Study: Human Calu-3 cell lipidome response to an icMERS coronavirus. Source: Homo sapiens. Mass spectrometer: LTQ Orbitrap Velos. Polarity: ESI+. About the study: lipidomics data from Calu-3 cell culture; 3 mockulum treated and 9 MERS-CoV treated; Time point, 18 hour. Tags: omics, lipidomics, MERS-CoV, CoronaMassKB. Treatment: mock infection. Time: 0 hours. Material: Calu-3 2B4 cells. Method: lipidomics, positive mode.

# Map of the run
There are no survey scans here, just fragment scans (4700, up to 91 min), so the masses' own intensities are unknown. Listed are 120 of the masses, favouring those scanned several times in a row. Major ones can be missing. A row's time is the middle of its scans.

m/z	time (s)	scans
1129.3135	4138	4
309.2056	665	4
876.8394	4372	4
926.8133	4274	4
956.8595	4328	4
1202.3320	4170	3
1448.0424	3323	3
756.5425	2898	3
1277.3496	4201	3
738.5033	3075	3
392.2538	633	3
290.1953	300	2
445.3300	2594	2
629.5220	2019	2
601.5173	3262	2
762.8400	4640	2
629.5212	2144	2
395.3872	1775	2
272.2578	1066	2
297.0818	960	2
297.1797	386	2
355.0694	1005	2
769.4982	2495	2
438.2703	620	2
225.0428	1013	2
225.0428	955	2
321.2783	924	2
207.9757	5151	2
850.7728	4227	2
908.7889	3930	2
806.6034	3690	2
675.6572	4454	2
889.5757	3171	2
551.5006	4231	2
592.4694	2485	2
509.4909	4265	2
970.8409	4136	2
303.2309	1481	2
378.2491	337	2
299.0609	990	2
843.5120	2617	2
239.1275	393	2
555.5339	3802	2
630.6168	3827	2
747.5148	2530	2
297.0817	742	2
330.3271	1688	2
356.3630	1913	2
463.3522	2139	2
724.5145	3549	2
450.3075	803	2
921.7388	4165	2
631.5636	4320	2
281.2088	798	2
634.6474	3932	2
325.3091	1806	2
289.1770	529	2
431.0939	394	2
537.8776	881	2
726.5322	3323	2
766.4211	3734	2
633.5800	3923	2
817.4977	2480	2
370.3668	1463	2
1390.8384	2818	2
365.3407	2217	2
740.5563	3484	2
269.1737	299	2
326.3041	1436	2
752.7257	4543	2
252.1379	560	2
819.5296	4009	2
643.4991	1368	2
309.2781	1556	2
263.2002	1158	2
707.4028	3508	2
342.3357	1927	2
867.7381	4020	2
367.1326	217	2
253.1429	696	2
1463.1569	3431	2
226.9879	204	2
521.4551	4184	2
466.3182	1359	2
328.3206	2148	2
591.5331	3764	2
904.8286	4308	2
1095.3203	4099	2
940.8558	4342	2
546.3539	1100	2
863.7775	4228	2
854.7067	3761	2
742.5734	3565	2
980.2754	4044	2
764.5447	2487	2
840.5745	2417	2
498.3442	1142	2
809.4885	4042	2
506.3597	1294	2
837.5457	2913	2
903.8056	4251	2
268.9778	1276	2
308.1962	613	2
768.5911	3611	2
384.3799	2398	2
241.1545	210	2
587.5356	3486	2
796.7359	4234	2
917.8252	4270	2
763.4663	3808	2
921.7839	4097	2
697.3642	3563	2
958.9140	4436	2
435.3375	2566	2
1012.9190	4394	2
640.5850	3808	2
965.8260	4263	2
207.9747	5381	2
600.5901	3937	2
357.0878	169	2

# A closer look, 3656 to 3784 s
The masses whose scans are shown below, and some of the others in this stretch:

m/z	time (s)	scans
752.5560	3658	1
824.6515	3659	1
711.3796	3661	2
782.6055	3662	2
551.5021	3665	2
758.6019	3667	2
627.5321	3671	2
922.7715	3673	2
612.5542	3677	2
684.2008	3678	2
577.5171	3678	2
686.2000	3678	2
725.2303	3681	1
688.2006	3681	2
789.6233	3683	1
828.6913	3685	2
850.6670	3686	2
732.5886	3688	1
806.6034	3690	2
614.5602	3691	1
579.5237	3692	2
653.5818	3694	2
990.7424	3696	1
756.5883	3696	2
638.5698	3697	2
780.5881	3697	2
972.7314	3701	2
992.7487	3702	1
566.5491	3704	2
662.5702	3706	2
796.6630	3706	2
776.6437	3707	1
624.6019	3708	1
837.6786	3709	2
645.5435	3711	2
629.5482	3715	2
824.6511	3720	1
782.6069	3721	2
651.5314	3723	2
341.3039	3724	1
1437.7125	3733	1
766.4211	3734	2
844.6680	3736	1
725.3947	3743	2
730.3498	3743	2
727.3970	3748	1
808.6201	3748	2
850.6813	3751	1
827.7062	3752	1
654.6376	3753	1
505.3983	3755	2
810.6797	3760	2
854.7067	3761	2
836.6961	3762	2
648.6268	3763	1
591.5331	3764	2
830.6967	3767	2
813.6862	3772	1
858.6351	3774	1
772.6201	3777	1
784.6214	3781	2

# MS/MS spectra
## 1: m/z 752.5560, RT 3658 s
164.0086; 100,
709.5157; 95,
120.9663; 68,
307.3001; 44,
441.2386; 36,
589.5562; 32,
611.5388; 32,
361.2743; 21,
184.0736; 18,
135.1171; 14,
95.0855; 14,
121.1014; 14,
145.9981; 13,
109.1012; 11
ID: Ion formula C41H80NNaO7P+; adduct and structure open. Class: Glycerophospholipids. This ion alone may not settle the call.
Peaks: 95.0855 = C7H11+; 109.1012 = C8H13+; 121.1014 = C9H13+; 135.1171 = C10H15+; 145.9981 = C2H6NNaO3P+; 164.0086 = C2H8NNaO4P+; 307.3001 = C21H39O+; 361.2743 = C23H37O3+; 441.2386 = C21H39NaO6P+; 611.5388 = C39H72NaO3+; 709.5157 = C39H75NaO7P+ loss of C2H5N

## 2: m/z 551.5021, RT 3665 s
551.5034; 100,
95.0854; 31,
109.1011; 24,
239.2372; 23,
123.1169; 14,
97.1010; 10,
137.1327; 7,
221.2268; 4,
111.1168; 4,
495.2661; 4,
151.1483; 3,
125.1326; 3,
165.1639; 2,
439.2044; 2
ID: Ion formula C35H67O4+; adduct and structure open. Class: Glycerolipids.
Peaks: 95.0854 = C7H11+; 97.1010 = C7H13+; 109.1011 = C8H13+; 111.1168 = C8H15+; 123.1169 = C9H15+; 125.1326 = C9H17+; 137.1327 = C10H17+; 151.1483 = C11H19+; 165.1639 = C12H21+; 221.2268 = C16H29+; 239.2372 = C16H31O+; 551.5034 = precursor

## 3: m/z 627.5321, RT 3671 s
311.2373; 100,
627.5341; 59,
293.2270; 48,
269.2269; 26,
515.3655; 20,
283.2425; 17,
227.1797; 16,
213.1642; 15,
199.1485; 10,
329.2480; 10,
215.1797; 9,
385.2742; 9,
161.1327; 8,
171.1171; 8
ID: Ion formula C41H71O4+; adduct and structure open.
Peaks: 161.1327 = C12H17+; 171.1171 = C13H15+; 199.1485 = C15H19+; 213.1642 = C16H21+; 215.1797 = C16H23+; 227.1797 = C17H23+; 269.2269 = C20H29+; 283.2425 = C21H31+; 293.2270 = C22H29+; 311.2373 = C22H31O+; 329.2480 = C22H33O2+; 385.2742 = C25H37O3+; 627.5341 = precursor

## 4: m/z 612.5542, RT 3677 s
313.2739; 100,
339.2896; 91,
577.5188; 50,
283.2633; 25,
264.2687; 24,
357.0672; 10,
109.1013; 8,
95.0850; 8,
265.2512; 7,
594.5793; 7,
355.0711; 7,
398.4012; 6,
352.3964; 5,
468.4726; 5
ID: Ion formula C37H74NO5+; adduct and structure open.
Peaks: 95.0850 = C7H11+; 109.1013 = C8H13+; 264.2687 = C18H34N+; 283.2633 = C18H35O2+; 313.2739 = C19H37O3+; 339.2896 = C21H39O3+; 398.4012 = C25H52NO2+; 577.5188 = C37H69O4+ loss of H2O + NH3

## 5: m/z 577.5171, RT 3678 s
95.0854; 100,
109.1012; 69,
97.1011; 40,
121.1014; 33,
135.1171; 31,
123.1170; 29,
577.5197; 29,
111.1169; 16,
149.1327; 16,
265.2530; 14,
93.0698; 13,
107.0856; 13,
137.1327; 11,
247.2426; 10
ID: Ion formula C37H69O4+; adduct and structure open. Class: Glycerolipids.
Peaks: 93.0698 = C7H9+; 95.0854 = C7H11+; 97.1011 = C7H13+; 107.0856 = C8H11+; 109.1012 = C8H13+; 111.1169 = C8H15+; 121.1014 = C9H13+; 123.1170 = C9H15+; 135.1171 = C10H15+; 137.1327 = C10H17+; 149.1327 = C11H17+; 247.2426 = C18H31+; 265.2530 = C18H33O+; 577.5197 = precursor

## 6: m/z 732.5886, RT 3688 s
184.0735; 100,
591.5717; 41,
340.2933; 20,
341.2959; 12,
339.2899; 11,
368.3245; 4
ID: Ion formula probably C41H83NO7P+. Class: Glycerophospholipids.
Peaks: 184.0735 = C5H15NO4P+; 339.2899 = C21H39O3+; 591.5717 = C39H75O3+

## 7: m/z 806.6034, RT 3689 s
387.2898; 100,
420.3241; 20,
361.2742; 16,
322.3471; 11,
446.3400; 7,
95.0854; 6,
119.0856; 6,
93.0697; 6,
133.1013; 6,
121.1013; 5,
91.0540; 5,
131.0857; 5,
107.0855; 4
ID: Ion formula C47H85NO7P+; adduct and structure open.
Peaks: 91.0540 = C7H7+; 93.0697 = C7H9+; 95.0854 = C7H11+; 107.0855 = C8H11+; 119.0856 = C9H11+; 121.1013 = C9H13+; 131.0857 = C10H11+; 133.1013 = C10H13+; 322.3471 = C22H44N+; 361.2742 = C23H37O3+; 387.2898 = C25H39O3+; 420.3241 = C22H47NO4P+; 446.3400 = C24H49NO4P+

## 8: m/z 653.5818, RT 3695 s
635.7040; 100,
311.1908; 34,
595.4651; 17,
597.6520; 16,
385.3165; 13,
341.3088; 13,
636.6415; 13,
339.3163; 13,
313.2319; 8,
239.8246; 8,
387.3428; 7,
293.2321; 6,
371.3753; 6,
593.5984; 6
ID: Ion formula probably C42H78NaO3+. This ion alone may not settle the call.

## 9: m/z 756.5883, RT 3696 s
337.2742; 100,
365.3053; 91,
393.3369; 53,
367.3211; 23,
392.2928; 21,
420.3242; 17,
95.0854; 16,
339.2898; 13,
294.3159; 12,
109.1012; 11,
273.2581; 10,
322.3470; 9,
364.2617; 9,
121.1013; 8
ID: Ion formula C43H83NO7P+; adduct and structure open.
Peaks: 95.0854 = C7H11+; 109.1012 = C8H13+; 121.1013 = C9H13+; 273.2581 = C20H33+; 294.3159 = C20H40N+; 322.3470 = C22H44N+; 337.2742 = C21H37O3+; 339.2898 = C21H39O3+; 364.2617 = C18H39NO4P+; 365.3053 = C23H41O3+; 367.3211 = C23H43O3+; 392.2928 = C20H43NO4P+; 393.3369 = C25H45O3+; 420.3242 = C22H47NO4P+

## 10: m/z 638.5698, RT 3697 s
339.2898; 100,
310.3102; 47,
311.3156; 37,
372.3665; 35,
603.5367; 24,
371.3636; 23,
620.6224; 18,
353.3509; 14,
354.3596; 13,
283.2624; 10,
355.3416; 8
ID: Ion formula C39H76NO5+; adduct and structure open. Class: Glycerolipids.
Peaks: 283.2624 = C18H35O2+; 310.3102 = C20H40NO+; 339.2898 = C21H39O3+; 603.5367 = C39H71O4+ loss of H2O + NH3

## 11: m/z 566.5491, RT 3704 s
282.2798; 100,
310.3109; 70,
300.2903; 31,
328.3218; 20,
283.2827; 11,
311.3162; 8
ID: Ion C36H72NO3+, likely [M+H]+ of C36H71NO3; structure open. Class: Fatty Acyls.
Structure candidates for C36H71NO3 [M+H]+, most likely first: N-hexadecanoyl-N-(2-hydroxyethyl)octadecanamide, CCCCCCCCCCCCCCCCCC(=O)N(CCO)C(=O)CCCCCCCCCCCCCCC 6%; CCCCCCCCCCCCCCCCCC(=O)NCCOC(=O)CCCCCCCCCCCCCCC (in silico) 3%; CCCCCCCCCCCCCCCCCC(=O)OCCNC(=O)CCCCCCCCCCCCCCC (in silico) 3%; none of these 88%
Peaks: 282.2798 = C18H36NO+; 300.2903 = C18H38NO2+; 310.3109 = C20H40NO+; 328.3218 = C20H42NO2+

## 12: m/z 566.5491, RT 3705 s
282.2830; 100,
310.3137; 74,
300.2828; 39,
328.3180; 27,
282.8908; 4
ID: Ion formula probably C36H72NO3+. A better scan would help confirm this. Much of the strong signal is not assigned to this ion.

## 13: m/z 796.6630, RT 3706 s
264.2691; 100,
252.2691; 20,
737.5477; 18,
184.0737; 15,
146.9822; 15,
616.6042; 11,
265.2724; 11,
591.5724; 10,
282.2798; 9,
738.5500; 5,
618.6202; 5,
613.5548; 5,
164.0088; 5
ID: Lipid: HexCer 18:1;O2/23:1 (C47H89NO8, [M+H]+).
Peaks: 252.2691 = C17H34N+; 264.2691 = C18H34N+; 282.2798 = C18H36NO+; 591.5724 = C39H75O3+; 616.6042 = C41H78NO2+; 618.6202 = C41H80NO2+

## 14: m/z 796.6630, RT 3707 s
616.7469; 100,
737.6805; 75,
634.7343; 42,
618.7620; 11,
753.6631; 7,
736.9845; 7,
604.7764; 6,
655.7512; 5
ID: Ion formula C47H90NO8+; adduct and structure open. A better scan would help confirm this. Much of the strong signal is not assigned to this ion.

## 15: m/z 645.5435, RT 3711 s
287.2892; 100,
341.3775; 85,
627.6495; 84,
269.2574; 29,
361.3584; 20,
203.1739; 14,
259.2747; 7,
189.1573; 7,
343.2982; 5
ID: Ion formula C41H73O5+; adduct and structure open. A better scan would help confirm this. Much of the strong signal is not assigned to this ion.

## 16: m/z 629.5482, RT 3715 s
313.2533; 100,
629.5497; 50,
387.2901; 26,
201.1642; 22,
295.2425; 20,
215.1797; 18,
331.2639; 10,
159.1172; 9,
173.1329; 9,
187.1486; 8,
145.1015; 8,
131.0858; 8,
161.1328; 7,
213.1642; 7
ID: Ion formula C41H73O4+; adduct and structure open.
Peaks: 131.0858 = C10H11+; 145.1015 = C11H13+; 159.1172 = C12H15+; 161.1328 = C12H17+; 173.1329 = C13H17+; 187.1486 = C14H19+; 201.1642 = C15H21+; 213.1642 = C16H21+; 215.1797 = C16H23+; 295.2425 = C22H31+; 313.2533 = C22H33O+; 331.2639 = C22H35O2+; 387.2901 = C25H39O3+; 629.5497 = precursor

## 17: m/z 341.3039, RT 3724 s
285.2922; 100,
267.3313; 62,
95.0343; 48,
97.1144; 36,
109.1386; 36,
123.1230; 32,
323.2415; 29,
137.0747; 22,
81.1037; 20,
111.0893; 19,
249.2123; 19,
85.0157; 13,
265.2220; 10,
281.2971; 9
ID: Ion formula probably C21H41O3+. A better scan would help confirm this. Much of the strong signal is not assigned to this ion.

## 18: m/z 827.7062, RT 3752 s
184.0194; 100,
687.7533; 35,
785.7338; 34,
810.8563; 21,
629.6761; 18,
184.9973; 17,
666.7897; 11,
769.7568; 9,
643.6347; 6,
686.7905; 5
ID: Ion formula probably C48H95N2O8+. This ion alone may not settle the call. Much of the strong signal is not assigned to this ion.

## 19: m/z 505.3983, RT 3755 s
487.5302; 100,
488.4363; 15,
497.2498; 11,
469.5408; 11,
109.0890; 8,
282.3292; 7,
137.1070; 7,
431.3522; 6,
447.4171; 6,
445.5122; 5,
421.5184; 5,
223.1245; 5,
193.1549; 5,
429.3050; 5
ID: Ion formula probably C30H53N2O4+. A better scan would help confirm this.

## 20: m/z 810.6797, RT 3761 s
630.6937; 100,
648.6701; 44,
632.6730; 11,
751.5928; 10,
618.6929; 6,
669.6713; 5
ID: Probably HexCer 42:2;O2, C48H91NO8, as [M+H]+.
Peaks: 618.6929 = C43H88N+; 630.6937 = C44H88N+; 632.6730 = C43H86NO+

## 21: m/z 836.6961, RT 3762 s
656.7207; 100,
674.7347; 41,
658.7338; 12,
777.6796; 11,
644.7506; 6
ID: Ion formula C50H94NO8+; adduct and structure open. Class: Sphingolipids. A better scan would help confirm this.

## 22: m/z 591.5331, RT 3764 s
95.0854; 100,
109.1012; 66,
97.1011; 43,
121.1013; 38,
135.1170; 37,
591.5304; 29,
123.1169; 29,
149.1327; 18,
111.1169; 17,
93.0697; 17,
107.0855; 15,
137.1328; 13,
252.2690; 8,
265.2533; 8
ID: Ion C38H71O4+, likely [M+H-H2O]+ of C38H72O5; structure open. Class: Glycerolipids.
Peaks: 93.0697 = C7H9+; 95.0854 = C7H11+; 97.1011 = C7H13+; 107.0855 = C8H11+; 109.1012 = C8H13+; 111.1169 = C8H15+; 121.1013 = C9H13+; 123.1169 = C9H15+; 135.1170 = C10H15+; 137.1328 = C10H17+; 149.1327 = C11H17+; 265.2533 = C18H33O+; 591.5304 = precursor

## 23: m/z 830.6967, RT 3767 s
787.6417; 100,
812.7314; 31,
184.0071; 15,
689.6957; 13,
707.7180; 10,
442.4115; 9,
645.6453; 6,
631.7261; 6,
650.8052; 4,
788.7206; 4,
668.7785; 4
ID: Ion formula C48H97NO7P+; adduct and structure open. A better scan would help confirm this.

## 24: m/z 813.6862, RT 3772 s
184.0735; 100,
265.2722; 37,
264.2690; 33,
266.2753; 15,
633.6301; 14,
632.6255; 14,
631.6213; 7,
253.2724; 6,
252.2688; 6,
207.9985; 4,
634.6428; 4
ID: sphingomyelin; SM 42:2;O2; C47H93N2O6P; [M+H]+.
Peaks: 184.0735 = C5H15NO4P+; 252.2688 = C17H34N+; 264.2690 = C18H34N+; 631.6213 = C46H79+; 633.6301 = C41H81N2O2+

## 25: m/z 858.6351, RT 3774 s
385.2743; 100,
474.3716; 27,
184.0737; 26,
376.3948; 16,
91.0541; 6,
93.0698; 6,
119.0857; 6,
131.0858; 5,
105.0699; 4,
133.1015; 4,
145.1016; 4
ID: Ion formula C51H89NO7P+; adduct and structure open. Class: Glycerophospholipids.
Peaks: 91.0541 = C7H7+; 93.0698 = C7H9+; 105.0699 = C8H9+; 119.0857 = C9H11+; 131.0858 = C10H11+; 133.1015 = C10H13+; 145.1016 = C11H13+; 184.0737 = C5H15NO4P+; 376.3948 = C26H50N+; 385.2743 = C25H37O3+

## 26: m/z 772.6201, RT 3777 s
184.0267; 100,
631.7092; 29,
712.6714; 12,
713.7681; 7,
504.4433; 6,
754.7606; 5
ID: Ion formula probably C44H87NO7P+. A better scan would help confirm this.

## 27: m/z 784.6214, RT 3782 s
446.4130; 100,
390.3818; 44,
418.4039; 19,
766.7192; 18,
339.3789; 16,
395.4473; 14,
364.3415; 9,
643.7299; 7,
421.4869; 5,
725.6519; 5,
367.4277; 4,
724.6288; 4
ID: [M+H]+ of PE O-40:3, C45H86NO7P. A better scan would help confirm this.
Peaks: 418.4039 = C28H52NO+

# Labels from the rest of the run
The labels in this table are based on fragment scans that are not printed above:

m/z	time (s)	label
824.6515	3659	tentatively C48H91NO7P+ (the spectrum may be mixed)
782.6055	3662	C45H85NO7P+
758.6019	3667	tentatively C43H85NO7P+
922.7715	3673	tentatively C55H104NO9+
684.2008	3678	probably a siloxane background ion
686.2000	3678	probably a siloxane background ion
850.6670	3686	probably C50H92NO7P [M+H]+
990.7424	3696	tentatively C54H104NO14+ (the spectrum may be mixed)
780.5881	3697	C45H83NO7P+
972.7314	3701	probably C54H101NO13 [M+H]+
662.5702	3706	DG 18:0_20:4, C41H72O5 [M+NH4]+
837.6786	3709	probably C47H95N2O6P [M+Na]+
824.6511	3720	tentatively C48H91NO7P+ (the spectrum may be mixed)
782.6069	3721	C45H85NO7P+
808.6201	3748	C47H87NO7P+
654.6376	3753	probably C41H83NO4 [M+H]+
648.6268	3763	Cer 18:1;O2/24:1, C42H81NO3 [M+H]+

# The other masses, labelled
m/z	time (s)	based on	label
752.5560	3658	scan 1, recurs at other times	probably C41H80NNaO7P+ (perhaps background, or a peak's tail)
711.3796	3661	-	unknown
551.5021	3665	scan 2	C35H67O4+
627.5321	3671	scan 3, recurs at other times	C41H71O4+ (perhaps background, or a peak's tail)
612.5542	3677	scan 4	C37H74NO5+
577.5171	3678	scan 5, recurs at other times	C37H69O4+ (perhaps background, or a peak's tail)
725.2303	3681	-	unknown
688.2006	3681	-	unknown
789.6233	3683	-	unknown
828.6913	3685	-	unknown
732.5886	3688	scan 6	tentatively C41H83NO7P+
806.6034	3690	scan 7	C47H85NO7P+
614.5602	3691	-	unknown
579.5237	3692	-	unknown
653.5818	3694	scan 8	tentatively C42H78NaO3+
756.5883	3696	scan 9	C43H83NO7P+
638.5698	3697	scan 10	C39H76NO5+
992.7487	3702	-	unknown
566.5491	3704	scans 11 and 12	probably C36H71NO3 [M+H]+
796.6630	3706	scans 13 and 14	HexCer 18:1;O2/23:1, C47H89NO8 [M+H]+
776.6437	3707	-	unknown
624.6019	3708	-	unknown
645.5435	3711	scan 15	probably C41H73O5+ (the spectrum may be mixed)
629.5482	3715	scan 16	C41H73O4+
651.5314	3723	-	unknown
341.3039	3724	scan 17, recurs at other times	tentatively C21H41O3+ (the spectrum may be mixed) (perhaps background, or a peak's tail)
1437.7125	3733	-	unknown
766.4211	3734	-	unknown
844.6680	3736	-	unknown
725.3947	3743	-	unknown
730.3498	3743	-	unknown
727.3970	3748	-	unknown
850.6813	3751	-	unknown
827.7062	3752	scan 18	tentatively C48H95N2O8+ (the spectrum may be mixed)
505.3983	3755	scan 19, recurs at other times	tentatively C30H53N2O4+ (perhaps background, or a peak's tail)
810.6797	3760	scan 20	likely HexCer 42:2;O2, C48H91NO8 [M+H]+
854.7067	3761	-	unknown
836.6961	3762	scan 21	probably C50H94NO8+
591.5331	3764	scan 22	probably C38H72O5 [M+H-H2O]+
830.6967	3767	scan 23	probably C48H97NO7P+
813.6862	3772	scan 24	SM 42:2;O2, C47H93N2O6P [M+H]+
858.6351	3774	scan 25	C51H89NO7P+
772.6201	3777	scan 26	tentatively C44H87NO7P+
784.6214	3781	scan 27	likely PE O-40:3, C45H86NO7P [M+H]+